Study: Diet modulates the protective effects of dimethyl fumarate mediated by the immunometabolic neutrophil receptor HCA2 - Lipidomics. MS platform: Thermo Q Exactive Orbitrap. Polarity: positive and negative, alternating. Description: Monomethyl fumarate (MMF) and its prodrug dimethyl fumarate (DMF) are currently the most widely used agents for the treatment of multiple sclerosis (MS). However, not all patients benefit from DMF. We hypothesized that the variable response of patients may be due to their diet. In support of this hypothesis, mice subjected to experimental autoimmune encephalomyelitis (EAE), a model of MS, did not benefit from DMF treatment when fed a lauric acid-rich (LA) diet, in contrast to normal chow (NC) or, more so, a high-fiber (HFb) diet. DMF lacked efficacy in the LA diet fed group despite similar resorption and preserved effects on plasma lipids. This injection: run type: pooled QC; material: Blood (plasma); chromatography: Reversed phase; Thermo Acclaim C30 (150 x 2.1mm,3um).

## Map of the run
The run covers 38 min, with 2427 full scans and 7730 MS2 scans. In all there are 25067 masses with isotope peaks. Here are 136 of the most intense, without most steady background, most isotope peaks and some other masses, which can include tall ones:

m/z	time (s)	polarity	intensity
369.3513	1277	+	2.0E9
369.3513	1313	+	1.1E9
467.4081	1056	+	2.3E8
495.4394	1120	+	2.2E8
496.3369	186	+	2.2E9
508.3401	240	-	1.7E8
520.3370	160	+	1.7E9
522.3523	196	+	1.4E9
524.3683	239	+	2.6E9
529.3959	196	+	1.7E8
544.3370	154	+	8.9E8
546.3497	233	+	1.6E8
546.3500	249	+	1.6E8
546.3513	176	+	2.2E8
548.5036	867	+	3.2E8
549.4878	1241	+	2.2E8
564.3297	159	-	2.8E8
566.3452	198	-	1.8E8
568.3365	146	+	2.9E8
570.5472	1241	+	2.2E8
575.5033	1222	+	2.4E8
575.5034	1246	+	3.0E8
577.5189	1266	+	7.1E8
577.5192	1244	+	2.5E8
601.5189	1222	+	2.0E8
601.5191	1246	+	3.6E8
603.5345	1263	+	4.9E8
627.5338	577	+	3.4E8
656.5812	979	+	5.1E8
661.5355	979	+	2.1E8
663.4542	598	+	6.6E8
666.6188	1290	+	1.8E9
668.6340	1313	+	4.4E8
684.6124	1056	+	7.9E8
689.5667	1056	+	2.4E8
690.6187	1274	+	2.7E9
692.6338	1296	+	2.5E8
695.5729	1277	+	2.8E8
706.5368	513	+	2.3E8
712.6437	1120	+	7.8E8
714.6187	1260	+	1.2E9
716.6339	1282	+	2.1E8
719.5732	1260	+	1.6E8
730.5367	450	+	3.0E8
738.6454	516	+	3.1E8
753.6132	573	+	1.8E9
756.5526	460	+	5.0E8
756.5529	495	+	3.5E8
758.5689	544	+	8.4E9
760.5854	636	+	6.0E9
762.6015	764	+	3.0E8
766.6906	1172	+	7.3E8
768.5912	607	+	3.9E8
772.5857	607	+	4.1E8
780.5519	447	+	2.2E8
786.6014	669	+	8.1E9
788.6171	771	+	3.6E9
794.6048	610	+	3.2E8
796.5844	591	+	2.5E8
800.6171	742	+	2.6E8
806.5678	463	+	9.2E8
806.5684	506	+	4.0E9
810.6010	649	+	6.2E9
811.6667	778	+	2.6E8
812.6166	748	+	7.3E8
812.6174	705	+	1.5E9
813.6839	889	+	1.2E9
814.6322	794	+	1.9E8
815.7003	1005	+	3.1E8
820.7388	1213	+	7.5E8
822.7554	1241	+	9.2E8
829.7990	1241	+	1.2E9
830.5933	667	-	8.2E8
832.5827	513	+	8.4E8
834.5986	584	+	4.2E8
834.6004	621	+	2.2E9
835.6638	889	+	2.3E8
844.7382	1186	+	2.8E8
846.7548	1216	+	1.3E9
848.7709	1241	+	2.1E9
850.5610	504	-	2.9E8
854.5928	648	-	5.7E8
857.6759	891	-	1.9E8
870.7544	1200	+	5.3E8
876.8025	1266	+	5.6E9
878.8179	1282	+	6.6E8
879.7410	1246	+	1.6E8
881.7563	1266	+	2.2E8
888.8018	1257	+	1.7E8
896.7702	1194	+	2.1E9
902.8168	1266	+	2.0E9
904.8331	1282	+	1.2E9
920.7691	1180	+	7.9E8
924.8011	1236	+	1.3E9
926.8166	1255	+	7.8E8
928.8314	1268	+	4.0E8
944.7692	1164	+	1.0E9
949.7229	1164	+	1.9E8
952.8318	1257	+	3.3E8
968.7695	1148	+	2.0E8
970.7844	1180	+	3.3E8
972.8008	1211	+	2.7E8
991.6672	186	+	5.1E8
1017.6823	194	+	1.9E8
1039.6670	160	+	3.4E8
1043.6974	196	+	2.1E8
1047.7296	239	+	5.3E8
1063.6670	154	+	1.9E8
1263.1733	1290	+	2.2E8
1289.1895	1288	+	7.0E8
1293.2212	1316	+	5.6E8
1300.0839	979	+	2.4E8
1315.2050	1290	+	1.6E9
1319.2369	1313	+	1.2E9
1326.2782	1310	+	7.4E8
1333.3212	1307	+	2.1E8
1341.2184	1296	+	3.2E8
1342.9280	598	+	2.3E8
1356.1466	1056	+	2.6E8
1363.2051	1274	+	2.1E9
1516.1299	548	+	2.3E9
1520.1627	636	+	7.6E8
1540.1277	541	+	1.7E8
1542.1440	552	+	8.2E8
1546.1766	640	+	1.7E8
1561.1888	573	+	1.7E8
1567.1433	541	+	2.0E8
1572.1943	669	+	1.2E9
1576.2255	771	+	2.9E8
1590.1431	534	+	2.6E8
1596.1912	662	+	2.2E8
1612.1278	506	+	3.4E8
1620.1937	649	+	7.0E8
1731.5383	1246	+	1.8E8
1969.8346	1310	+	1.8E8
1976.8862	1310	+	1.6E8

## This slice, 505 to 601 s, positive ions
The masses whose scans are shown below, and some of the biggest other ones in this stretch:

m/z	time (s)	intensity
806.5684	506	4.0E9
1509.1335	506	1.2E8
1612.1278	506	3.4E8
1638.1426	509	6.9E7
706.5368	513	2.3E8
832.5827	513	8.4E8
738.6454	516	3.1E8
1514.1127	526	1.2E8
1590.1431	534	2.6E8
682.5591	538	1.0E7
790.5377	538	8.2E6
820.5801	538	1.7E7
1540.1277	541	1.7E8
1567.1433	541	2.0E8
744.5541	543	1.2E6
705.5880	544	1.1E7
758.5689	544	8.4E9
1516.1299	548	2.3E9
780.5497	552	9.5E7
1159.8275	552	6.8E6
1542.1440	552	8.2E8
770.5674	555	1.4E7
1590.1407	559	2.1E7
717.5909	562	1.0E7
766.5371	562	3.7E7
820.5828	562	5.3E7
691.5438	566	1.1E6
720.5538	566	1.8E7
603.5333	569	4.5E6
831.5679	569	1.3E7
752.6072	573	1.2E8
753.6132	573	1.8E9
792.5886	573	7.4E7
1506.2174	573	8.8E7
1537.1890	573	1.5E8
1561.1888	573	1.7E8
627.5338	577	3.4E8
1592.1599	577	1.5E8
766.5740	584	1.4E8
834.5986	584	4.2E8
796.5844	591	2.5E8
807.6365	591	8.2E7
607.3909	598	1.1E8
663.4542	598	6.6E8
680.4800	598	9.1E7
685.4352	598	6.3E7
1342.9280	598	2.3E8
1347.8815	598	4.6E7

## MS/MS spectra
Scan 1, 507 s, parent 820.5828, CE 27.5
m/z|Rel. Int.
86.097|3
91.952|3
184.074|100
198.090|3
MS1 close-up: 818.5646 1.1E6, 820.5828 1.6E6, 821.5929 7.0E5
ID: Composition C47H83NO8P+; not identified further. Class: Glycerophospholipids.
Peak assignments:
- 184.074 C5H15NO4P+

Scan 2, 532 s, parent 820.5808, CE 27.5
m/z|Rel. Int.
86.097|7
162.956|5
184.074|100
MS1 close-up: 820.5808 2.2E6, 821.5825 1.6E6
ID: Composition C47H83NO8P+; not identified further. Class: Glycerophospholipids.
Peak assignments:
- 184.074 C5H15NO4P+
- 86.097 C5H12N+

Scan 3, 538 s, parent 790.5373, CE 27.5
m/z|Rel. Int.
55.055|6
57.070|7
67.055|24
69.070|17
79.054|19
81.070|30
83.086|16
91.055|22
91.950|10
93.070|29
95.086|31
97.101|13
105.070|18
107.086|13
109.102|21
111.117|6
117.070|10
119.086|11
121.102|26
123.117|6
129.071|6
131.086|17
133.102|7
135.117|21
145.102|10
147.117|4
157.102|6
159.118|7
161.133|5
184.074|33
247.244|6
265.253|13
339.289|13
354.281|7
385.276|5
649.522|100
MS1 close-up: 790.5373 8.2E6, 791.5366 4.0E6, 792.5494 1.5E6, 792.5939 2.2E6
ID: Composition C45H77NO8P+; not identified further. Class: Glycerophospholipids.
Peak assignments:
- 649.522 C43H69O4+
- 339.289 C21H39O3+
- 265.253 C18H33O+
- 247.244 C18H31+
- 184.074 C5H15NO4P+
- 161.133 C12H17+
- 159.118 C12H15+
- 157.102 C12H13+
- 147.117 C11H15+
- 145.102 C11H13+
- 135.117 C10H15+
- 133.102 C10H13+
- 131.086 C10H11+
- 129.071 C10H9+
- 123.117 C9H15+
- 121.102 C9H13+
- 119.086 C9H11+
- 117.070 C9H9+
- 111.117 C8H15+
- 109.102 C8H13+
- 107.086 C8H11+
- 105.070 C8H9+
- 97.101 C7H13+
- 95.086 C7H11+
- 93.070 C7H9+
- 91.055 C7H7+
- 83.086 C6H11+
- 81.070 C6H9+
- 79.054 C6H7+
- 69.070 C5H9+
- 67.055 C5H7+
- 57.070 C4H9+
- 55.055 C4H7+

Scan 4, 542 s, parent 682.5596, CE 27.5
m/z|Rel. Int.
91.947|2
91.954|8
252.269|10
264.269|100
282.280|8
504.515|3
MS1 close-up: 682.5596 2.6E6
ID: Likely the lipid HexCer 34:1;O2 (C40H77NO8, [M+H-H2O]+).
Peak assignments:
- 282.280 C18H36NO+
- 264.269 C18H34N+
- 252.269 C17H34N+

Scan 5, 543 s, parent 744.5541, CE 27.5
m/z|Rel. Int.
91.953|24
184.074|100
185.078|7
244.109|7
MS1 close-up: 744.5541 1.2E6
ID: C41H79NO8P+; most likely C41H78NO8P as [M+H]+. No structure assigned. Class: Glycerophospholipids.
Peak assignments:
- 244.109 C11H19NO3P+
- 184.074 C5H15NO4P+

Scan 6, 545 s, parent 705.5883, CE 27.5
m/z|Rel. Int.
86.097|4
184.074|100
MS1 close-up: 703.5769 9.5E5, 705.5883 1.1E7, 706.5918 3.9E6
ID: SM 34:0;O2, C39H81N2O6P, [M+H]+; sphingomyelin by its class-specific fragments.
Peak assignments:
- 184.074 C5H15NO4P+

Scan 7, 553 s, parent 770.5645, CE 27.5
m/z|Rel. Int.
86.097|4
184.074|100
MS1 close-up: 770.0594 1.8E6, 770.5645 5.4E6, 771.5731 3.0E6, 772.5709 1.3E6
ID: Composition C43H81NO8P+; not identified further. Class: Glycerophospholipids.
Peak assignments:
- 184.074 C5H15NO4P+
- 86.097 C5H12N+

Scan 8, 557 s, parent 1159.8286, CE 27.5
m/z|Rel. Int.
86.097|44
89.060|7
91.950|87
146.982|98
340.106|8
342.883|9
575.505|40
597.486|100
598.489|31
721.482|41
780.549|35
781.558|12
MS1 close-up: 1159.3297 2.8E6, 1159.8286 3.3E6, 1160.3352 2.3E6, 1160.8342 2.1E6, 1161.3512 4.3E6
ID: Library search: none. Formula: undetermined. Low-mass fragments fit 89.060 C4H9O2+, 86.097 C5H12N+.

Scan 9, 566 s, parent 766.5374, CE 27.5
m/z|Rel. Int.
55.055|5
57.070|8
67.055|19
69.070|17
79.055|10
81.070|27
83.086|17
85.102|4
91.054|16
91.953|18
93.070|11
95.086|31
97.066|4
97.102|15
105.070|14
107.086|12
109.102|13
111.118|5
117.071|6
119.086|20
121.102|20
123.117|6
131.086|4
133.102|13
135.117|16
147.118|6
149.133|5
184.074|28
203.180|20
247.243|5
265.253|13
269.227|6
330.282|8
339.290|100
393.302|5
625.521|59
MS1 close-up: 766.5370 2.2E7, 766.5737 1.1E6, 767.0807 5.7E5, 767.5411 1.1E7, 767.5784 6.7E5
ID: Composition C43H77NO8P+; not identified further. Class: Glycerophospholipids.
Peak assignments:
- 625.521 C41H69O4+
- 393.302 C24H41O4+
- 339.290 C21H39O3+
- 330.282 C22H36NO+
- 269.227 C20H29+
- 265.253 C18H33O+
- 247.243 C18H31+
- 203.180 C15H23+
- 184.074 C5H15NO4P+
- 149.133 C11H17+
- 147.118 C11H15+
- 135.117 C10H15+
- 133.102 C10H13+
- 131.086 C10H11+
- 123.117 C9H15+
- 121.102 C9H13+
- 119.086 C9H11+
- 117.071 C9H9+
- 111.118 C8H15+
- 109.102 C8H13+
- 107.086 C8H11+
- 105.070 C8H9+
- 97.102 C7H13+
- 97.066 C6H9O+
- 95.086 C7H11+
- 93.070 C7H9+
- 91.054 C7H7+
- 85.102 C6H13+
- 83.086 C6H11+
- 81.070 C6H9+
- 79.055 C6H7+
- 69.070 C5H9+
- 67.055 C5H7+
- 57.070 C4H9+
- 55.055 C4H7+

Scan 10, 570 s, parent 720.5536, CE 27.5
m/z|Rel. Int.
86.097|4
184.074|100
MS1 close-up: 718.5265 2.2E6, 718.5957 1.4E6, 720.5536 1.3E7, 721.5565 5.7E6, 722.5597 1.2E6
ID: Composition C39H79NO8P+; not identified further. Class: Glycerophospholipids.
Peak assignments:
- 184.074 C5H15NO4P+

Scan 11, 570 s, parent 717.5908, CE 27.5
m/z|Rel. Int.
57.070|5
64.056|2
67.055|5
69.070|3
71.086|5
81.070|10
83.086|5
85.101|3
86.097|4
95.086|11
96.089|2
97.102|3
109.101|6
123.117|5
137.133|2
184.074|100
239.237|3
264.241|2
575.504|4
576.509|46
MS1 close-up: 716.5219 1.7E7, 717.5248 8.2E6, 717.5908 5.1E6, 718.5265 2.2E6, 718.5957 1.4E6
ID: C40H82N2O6P+; most likely C40H81N2O6P as [M+H]+. No structure assigned. Class: Sphingolipids.
Peak assignments:
- 184.074 C5H15NO4P+
- 123.117 C9H15+
- 109.101 C8H13+
- 95.086 C7H11+
- 86.097 C5H12N+
- 83.086 C6H11+
- 81.070 C6H9+
- 71.086 C5H11+
- 67.055 C5H7+
- 57.070 C4H9+

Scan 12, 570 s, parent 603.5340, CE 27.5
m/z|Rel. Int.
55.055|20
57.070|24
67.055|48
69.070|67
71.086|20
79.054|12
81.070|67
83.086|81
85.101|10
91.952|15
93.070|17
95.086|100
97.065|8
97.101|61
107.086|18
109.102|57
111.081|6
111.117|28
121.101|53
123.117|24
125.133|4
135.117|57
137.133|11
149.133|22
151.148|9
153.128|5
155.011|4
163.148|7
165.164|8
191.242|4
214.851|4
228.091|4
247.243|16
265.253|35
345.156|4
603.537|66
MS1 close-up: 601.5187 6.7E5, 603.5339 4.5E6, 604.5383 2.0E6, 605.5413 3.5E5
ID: Composition C39H71O4+; not identified further. Class: Glycerolipids.
Peak assignments:
- 603.537 precursor
- 265.253 C18H33O+
- 247.243 C18H31+
- 165.164 C12H21+
- 163.148 C12H19+
- 153.128 C10H17O+
- 151.148 C11H19+
- 149.133 C11H17+
- 137.133 C10H17+
- 135.117 C10H15+
- 125.133 C9H17+
- 123.117 C9H15+
- 121.101 C9H13+
- 111.117 C8H15+
- 111.081 C7H11O+
- 109.102 C8H13+
- 107.086 C8H11+
- 97.101 C7H13+
- 97.065 C6H9O+
- 95.086 C7H11+
- 93.070 C7H9+
- 85.101 C6H13+
- 83.086 C6H11+
- 81.070 C6H9+
- 79.054 C6H7+
- 71.086 C5H11+
- 69.070 C5H9+
- 67.055 C5H7+
- 57.070 C4H9+
- 55.055 C4H7+

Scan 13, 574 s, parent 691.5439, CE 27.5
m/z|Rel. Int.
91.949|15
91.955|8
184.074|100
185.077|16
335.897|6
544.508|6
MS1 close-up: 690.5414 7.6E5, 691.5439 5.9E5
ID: Composition C38H77NO7P+; not identified further. Class: Glycerophospholipids. The selected precursor is its M+1 isotope peak.

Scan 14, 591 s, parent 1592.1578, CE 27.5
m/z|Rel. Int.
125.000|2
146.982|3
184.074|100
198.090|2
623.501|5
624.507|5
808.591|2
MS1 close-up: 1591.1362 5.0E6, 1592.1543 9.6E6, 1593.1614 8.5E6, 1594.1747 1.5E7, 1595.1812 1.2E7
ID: Ion formula probably C90H165N2O16P2+.
Peak assignments:
- 184.074 C5H15NO4P+

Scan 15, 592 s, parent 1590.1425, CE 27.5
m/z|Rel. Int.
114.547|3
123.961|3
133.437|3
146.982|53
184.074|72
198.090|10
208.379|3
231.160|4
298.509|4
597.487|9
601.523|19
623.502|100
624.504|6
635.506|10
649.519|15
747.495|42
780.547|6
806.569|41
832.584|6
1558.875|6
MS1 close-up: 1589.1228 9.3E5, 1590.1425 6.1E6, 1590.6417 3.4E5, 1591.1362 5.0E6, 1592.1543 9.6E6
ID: Ion formula probably C88H164N2NaO16P2+. This ion alone may not settle the call. Some main peaks are unassigned, so the spectrum may be mixed.

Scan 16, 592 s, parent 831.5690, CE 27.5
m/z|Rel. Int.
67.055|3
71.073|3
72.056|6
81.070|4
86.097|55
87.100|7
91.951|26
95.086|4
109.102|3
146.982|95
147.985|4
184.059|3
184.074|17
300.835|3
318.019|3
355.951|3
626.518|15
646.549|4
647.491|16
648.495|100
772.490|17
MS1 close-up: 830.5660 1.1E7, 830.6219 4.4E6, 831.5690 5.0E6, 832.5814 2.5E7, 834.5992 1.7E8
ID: A weak lead: PC 38:5, C46H82NO8P, [M+Na]+. The selected precursor is its M+1 isotope peak.

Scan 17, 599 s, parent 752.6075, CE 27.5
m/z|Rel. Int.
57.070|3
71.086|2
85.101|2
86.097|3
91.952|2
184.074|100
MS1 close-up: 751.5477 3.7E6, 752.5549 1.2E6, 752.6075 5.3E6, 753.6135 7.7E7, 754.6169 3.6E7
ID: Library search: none. Formula: undetermined.

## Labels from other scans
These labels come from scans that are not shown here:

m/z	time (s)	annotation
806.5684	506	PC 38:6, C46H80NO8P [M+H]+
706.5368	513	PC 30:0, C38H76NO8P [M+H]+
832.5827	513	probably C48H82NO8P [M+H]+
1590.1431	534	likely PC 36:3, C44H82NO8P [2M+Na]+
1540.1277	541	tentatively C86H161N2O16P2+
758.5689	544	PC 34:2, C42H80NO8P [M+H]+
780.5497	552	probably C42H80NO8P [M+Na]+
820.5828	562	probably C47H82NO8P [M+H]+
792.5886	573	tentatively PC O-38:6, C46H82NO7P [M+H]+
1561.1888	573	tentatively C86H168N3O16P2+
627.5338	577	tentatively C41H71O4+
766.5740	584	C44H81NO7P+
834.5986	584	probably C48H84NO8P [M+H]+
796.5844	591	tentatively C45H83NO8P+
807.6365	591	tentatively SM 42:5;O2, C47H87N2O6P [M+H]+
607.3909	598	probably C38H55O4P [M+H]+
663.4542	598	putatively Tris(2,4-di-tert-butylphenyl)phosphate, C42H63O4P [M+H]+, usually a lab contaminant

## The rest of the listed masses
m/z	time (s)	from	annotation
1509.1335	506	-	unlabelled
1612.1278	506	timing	probably [2M+H]+ of the molecule that gives 806.5684 (PC 38:6)
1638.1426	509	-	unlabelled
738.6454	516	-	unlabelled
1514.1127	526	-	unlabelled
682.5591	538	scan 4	likely HexCer 34:1;O2, C40H77NO8 [M+H-H2O]+
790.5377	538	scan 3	C45H77NO8P+
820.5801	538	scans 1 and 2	C47H83NO8P+
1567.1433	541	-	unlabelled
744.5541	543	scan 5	probably C41H78NO8P [M+H]+
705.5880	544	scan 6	SM 34:0;O2, C39H81N2O6P [M+H]+
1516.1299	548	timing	probably [2M+H]+ of the molecule that gives 758.5689 (PC 34:2)
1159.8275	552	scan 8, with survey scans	probably an isotope peak of 1159.3312
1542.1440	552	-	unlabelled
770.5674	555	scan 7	C43H81NO8P+
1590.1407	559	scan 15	tentatively C88H164N2NaO16P2+ (the spectrum may be mixed)
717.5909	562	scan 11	probably C40H81N2O6P [M+H]+
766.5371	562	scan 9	C43H77NO8P+
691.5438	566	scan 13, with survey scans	probably an isotope peak of 690.5410
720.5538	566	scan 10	C39H79NO8P+
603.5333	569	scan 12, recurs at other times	C39H71O4+ (perhaps background, or a peak's tail)
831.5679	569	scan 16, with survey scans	probably an isotope peak of 830.5648
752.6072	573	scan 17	unlabelled
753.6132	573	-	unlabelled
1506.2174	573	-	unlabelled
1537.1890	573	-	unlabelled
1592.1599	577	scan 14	tentatively C90H165N2O16P2+
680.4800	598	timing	probably [M+NH4]+ of the molecule that gives 663.4542 (putatively Tris(2,4-di-tert-butylphenyl)phosphate), usually a lab contaminant
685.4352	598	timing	probably [M+Na]+ of the molecule that gives 663.4542 (putatively Tris(2,4-di-tert-butylphenyl)phosphate), usually a lab contaminant
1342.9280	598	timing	probably [2M+NH4]+ of the molecule that gives 663.4542 (putatively Tris(2,4-di-tert-butylphenyl)phosphate), usually a lab contaminant
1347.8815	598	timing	probably [2M+Na]+ of the molecule that gives 663.4542 (putatively Tris(2,4-di-tert-butylphenyl)phosphate), usually a lab contaminant

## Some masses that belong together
- At 506 s, 2 masses probably come from one molecule, PC 38:6 (C46H80NO8P): 806.5684 [M+H]+ and 1612.1278 [2M+H]+.
- At 544 s, 2 masses probably come from one molecule, PC 34:2 (C42H80NO8P): 758.5689 [M+H]+ and 1516.1299 [2M+H]+.
- At 598 s, 5 masses probably come from one molecule, putatively Tris(2,4-di-tert-butylphenyl)phosphate (C42H63O4P), usually a lab contaminant: 663.4542 [M+H]+, 685.4352 [M+Na]+, 680.4800 [M+NH4]+, 1347.8815 [2M+Na]+ and 1342.9280 [2M+NH4]+.